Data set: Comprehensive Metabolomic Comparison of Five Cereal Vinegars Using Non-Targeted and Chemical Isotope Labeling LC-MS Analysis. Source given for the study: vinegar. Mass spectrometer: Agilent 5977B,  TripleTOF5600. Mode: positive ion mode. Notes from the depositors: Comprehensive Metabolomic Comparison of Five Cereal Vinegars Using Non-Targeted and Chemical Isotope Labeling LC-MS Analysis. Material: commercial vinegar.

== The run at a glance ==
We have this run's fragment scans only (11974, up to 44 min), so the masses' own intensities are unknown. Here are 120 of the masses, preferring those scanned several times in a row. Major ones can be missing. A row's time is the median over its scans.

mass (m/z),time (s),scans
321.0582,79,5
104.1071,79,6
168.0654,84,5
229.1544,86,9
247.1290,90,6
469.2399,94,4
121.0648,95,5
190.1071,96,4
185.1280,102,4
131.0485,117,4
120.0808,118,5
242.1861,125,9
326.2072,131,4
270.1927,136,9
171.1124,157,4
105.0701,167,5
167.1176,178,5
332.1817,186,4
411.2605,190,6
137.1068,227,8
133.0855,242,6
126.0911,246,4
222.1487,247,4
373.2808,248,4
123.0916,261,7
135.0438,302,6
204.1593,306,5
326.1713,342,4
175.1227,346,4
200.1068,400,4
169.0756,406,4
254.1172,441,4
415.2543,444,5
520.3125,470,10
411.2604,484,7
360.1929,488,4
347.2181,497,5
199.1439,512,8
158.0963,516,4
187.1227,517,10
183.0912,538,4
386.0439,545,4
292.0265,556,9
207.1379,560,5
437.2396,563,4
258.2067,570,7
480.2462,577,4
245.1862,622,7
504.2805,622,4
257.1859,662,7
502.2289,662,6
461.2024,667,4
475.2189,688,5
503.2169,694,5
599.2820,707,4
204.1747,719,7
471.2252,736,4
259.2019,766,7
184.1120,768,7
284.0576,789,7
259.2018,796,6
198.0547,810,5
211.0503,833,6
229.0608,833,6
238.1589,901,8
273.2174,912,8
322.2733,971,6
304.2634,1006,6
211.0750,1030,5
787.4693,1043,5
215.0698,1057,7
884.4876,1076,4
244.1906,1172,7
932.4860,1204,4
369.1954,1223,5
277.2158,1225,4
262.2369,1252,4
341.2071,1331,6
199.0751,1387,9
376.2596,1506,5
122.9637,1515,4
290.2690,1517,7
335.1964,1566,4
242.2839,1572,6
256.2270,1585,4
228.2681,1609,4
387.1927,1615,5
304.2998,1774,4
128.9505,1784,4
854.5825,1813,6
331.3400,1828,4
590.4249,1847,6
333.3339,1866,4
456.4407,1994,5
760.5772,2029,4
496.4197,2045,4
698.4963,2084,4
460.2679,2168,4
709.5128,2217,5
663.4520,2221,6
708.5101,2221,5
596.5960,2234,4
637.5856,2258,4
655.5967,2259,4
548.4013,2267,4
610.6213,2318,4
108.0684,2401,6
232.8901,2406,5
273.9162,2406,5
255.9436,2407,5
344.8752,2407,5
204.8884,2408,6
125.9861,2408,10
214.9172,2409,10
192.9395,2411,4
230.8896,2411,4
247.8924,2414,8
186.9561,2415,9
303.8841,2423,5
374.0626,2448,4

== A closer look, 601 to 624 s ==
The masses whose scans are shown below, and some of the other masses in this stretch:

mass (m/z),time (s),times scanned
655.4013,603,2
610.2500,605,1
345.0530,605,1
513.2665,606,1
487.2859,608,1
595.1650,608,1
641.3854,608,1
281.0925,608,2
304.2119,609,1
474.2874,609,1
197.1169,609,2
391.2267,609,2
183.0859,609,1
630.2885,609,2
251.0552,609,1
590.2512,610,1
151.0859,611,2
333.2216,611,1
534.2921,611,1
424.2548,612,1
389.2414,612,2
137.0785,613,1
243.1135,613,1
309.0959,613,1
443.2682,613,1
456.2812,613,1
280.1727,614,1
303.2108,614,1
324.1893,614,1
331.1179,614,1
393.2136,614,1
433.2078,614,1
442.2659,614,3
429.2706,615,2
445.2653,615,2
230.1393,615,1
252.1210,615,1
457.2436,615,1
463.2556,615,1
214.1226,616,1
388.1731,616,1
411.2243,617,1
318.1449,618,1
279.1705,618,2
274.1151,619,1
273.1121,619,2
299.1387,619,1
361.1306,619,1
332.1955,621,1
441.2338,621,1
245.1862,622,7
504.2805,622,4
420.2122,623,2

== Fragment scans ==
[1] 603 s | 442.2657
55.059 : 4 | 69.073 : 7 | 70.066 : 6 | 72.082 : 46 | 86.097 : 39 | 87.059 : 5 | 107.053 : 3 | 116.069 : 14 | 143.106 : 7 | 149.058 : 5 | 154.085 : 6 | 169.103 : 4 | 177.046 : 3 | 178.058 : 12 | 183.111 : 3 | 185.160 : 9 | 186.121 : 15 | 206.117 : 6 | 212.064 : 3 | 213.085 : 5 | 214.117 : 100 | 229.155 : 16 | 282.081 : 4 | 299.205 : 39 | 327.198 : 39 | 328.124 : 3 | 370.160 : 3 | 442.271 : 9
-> Ion formula C20H36N5O6+; adduct and structure open. A better scan would help confirm this.

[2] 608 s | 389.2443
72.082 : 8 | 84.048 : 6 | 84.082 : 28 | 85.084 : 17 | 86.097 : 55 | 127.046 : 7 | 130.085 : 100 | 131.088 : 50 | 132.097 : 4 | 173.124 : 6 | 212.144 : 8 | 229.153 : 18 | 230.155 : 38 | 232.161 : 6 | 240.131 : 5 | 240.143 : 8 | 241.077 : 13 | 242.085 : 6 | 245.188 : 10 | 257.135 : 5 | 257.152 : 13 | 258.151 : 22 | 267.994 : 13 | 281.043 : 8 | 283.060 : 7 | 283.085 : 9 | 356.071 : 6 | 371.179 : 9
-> Small ions: 86.097 C5H12N+, 84.082 C5H10N+, 72.082 C4H10N+. Commonly read as 86.097 (leucine or isoleucine immonium), 84.082 (lysine or pipecolate immonium), though other structures fit.

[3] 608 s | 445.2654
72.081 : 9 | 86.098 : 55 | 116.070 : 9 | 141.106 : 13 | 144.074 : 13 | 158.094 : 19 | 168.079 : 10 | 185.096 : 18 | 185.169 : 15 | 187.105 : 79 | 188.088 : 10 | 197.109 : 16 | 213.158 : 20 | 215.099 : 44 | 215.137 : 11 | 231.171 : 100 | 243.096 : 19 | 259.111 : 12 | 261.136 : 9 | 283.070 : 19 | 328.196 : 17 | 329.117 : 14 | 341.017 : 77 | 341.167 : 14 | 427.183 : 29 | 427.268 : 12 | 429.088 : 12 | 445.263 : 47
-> Ion formula probably C20H37N4O7+.

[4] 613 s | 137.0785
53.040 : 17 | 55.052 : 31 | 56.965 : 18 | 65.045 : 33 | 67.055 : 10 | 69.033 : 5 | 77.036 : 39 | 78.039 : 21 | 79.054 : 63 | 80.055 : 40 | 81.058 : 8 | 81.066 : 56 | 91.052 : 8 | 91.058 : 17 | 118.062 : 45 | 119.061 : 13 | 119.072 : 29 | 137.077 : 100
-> No confident match or formula.

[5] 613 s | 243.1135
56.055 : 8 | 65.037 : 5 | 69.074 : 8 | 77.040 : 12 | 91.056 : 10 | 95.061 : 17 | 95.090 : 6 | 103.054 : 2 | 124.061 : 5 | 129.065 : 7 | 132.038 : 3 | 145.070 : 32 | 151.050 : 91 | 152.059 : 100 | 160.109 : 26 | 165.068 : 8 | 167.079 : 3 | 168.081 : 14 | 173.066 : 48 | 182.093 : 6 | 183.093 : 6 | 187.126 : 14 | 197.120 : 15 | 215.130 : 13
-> Neutral losses: C2H5NO2 to 168.081. Small ions: 95.061 C5H7N2+.

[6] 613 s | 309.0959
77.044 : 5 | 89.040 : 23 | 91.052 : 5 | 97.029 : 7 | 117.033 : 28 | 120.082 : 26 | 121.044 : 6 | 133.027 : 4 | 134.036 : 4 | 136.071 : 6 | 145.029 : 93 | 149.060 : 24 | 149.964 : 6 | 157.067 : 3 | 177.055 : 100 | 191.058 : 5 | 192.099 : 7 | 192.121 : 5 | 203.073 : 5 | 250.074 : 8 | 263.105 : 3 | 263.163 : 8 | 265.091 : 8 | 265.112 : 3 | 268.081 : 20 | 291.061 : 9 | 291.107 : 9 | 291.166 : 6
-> Neutral losses: C5H8O4 to 177.055. Small ions: 120.082 C8H10N+. Commonly read as 120.082 (phenylalanine immonium), though other structures fit.

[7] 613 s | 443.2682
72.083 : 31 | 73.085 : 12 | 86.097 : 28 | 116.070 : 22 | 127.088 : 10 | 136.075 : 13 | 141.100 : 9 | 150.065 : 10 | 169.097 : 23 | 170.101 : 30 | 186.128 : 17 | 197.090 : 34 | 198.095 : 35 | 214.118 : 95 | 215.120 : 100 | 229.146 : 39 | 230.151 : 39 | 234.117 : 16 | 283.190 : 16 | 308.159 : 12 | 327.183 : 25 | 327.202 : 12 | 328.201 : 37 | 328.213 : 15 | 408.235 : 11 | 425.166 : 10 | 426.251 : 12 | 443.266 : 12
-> Ion C20H36N5O6+, likely [M+H]+ of C20H35N5O6; structure open. What was isolated is the M+1 isotope of that ion.

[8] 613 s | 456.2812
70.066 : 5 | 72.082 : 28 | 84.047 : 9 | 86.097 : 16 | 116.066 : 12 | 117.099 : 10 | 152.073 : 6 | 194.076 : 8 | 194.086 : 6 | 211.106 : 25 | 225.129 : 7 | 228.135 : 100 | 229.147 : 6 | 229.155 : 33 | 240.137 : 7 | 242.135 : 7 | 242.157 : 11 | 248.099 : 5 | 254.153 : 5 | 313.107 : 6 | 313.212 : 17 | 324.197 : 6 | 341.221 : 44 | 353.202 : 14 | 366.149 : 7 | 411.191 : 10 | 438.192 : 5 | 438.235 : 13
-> Ion formula probably C21H38N5O6+.

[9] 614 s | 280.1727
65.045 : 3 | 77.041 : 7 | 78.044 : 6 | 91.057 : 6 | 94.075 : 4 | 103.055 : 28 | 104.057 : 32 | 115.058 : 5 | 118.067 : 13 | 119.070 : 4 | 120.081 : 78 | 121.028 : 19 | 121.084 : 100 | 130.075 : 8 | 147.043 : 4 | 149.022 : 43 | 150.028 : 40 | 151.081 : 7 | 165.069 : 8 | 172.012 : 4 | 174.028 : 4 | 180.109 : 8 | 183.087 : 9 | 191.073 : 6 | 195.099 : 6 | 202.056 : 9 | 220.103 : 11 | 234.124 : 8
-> Ion formula probably C15H23N2O3+. What was isolated is the M+1 isotope of that ion.

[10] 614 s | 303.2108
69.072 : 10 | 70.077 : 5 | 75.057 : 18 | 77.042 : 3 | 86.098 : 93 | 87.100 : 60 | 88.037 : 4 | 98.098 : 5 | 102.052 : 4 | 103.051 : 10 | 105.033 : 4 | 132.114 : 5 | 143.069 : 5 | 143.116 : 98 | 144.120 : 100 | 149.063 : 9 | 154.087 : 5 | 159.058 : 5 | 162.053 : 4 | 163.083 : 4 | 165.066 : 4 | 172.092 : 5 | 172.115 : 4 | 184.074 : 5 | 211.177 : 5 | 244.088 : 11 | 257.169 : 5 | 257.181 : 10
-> Ion formula C14H28N3O4+; adduct and structure open. What was isolated is the M+1 isotope of that ion.

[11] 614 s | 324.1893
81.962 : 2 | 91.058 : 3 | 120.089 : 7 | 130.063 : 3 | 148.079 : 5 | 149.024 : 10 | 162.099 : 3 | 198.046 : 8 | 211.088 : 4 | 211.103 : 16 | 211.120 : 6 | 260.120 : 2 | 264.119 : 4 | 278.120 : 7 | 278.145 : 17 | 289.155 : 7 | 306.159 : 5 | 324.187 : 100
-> Ion formula C14H27N3NaO4+; adduct and structure open. Another ion of the same compound would help confirm this.

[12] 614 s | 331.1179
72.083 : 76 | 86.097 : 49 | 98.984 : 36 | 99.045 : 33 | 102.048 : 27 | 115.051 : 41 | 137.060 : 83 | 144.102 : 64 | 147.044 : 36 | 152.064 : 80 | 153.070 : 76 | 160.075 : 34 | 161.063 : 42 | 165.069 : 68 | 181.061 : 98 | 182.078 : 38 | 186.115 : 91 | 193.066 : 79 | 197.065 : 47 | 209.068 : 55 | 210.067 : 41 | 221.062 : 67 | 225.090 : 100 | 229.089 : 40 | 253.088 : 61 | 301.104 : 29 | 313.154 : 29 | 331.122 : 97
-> Small ions: 86.097 C5H12N+. Commonly read as 86.097 (leucine or isoleucine immonium), though other structures fit.

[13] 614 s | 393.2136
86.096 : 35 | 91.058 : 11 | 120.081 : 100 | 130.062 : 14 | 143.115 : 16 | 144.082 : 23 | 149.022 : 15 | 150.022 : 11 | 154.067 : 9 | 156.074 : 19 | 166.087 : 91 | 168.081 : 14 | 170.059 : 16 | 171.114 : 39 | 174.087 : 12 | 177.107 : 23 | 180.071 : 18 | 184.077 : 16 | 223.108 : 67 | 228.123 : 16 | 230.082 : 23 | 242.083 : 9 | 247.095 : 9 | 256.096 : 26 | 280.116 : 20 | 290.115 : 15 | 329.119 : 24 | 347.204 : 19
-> Small ions: 174.087 C6H12N3O3+, 144.082 C10H10N+, 120.081 C8H10N+, 86.096 C5H12N+. Commonly read as 120.081 (phenylalanine immonium), 86.096 (leucine or isoleucine immonium), though other structures fit.

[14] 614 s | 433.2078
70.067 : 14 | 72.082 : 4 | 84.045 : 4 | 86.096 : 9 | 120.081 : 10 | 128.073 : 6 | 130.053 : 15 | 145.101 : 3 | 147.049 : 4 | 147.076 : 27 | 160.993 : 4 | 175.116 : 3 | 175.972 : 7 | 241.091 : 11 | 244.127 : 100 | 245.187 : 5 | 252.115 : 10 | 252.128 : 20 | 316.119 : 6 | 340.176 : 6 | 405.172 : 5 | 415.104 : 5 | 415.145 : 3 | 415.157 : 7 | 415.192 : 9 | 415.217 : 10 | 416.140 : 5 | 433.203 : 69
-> Small ions: 147.076 C5H11N2O3+, 120.081 C8H10N+, 86.096 C5H12N+.

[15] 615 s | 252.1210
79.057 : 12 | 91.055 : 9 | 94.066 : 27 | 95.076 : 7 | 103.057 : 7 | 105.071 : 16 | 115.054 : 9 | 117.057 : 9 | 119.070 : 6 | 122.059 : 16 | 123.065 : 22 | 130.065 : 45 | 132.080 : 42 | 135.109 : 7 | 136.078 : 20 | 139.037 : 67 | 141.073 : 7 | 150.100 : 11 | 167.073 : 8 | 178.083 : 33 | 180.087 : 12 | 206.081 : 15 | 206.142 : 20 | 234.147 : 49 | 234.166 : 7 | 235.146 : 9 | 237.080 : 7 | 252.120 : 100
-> Small ions: 130.065 C9H8N+, 119.070 C5H11O3+, 94.066 C6H8N+. Commonly read as 130.065 (indole methylene), though other structures fit.

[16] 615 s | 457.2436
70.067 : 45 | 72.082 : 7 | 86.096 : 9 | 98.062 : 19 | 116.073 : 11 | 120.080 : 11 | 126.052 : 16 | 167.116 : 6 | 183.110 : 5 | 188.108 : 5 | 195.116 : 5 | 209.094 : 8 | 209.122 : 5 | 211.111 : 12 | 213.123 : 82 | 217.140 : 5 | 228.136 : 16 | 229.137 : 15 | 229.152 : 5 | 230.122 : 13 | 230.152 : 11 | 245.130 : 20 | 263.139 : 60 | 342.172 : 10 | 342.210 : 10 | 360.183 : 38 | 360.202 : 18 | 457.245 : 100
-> Ion formula probably C24H33N4O5+.

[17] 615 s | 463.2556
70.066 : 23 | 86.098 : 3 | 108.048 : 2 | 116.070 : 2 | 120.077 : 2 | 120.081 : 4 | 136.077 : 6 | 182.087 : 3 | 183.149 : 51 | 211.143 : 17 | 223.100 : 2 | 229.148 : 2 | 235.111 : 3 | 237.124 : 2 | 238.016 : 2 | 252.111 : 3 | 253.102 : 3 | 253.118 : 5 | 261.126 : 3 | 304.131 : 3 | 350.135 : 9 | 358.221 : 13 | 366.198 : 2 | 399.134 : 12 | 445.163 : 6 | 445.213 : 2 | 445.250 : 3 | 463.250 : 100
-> Small ions: 136.077 C8H10NO+, 120.081 C8H10N+, 86.098 C5H12N+, 70.066 C4H8N+. Commonly read as 70.066 (proline immonium), though other structures fit.

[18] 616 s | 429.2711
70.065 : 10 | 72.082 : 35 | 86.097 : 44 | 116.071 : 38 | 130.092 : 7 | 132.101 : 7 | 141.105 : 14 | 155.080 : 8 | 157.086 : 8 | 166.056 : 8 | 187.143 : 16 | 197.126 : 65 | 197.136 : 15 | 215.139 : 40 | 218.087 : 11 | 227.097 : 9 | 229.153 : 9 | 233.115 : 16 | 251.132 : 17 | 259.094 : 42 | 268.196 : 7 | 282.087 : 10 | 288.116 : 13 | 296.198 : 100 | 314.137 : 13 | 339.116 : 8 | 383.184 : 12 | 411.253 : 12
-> Ion formula probably C20H37N4O6+.

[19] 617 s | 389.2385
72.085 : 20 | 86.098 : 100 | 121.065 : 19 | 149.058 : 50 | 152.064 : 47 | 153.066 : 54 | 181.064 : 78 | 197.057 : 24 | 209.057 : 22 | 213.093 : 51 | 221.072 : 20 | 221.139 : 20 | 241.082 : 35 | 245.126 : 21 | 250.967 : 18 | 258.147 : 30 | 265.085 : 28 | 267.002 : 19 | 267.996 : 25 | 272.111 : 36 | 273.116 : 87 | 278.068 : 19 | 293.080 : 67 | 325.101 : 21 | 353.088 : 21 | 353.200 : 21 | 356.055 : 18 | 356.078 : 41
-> Ion formula probably C17H33N4O6+. Another ion of the same compound would help confirm this.

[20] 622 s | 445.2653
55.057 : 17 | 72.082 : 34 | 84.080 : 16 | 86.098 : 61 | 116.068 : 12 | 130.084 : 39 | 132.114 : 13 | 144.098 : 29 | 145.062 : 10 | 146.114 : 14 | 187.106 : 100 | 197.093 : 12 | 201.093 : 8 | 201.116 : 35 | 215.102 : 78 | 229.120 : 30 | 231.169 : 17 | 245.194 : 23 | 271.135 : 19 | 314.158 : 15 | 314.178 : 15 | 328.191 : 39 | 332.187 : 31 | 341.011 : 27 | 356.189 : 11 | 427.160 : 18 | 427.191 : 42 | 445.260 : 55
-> Small ions: 132.114 C5H14N3O+, 84.080 C5H10N+, 72.082 C4H10N+. Commonly read as 84.080 (lysine or pipecolate immonium), though other structures fit.

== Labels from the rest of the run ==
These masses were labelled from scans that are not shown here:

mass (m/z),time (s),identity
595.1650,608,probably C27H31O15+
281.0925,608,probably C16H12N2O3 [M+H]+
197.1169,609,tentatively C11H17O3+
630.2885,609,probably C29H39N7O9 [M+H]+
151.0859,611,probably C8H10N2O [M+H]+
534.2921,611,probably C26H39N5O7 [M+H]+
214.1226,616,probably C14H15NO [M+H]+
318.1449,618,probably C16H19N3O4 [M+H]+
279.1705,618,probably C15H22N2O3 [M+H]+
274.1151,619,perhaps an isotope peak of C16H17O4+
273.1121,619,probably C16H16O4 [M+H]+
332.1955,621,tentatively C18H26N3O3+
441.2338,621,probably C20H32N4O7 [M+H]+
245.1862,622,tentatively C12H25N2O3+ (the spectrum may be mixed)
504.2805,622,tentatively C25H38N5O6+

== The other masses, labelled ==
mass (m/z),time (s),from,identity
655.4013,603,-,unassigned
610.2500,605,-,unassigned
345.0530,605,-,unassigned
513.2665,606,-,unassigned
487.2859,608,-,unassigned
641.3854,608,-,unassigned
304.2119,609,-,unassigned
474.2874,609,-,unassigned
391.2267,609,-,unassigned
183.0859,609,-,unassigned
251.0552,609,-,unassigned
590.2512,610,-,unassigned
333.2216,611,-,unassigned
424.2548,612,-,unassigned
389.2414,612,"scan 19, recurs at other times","tentatively C17H33N4O6+ (perhaps background, or a peak's tail)"
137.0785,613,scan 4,unassigned
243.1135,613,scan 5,unassigned
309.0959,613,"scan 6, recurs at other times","unassigned (perhaps background, or a peak's tail)"
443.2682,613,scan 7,perhaps an isotope peak of C20H36N5O6+
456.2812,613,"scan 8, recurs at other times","tentatively C21H38N5O6+ (perhaps background, or a peak's tail)"
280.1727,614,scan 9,perhaps an isotope peak of C15H23N2O3+
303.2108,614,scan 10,perhaps an isotope peak of C14H28N3O4+
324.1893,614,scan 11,probably C14H27N3NaO4+
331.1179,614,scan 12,unassigned
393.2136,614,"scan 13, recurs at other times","unassigned (perhaps background, or a peak's tail)"
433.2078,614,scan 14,unassigned
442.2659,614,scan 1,probably C20H36N5O6+
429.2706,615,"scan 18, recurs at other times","tentatively C20H37N4O6+ (perhaps background, or a peak's tail)"
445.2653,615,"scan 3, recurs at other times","tentatively C20H37N4O7+ (perhaps background, or a peak's tail)"
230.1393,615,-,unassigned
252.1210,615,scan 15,unassigned
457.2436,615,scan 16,tentatively C24H33N4O5+
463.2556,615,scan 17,unassigned
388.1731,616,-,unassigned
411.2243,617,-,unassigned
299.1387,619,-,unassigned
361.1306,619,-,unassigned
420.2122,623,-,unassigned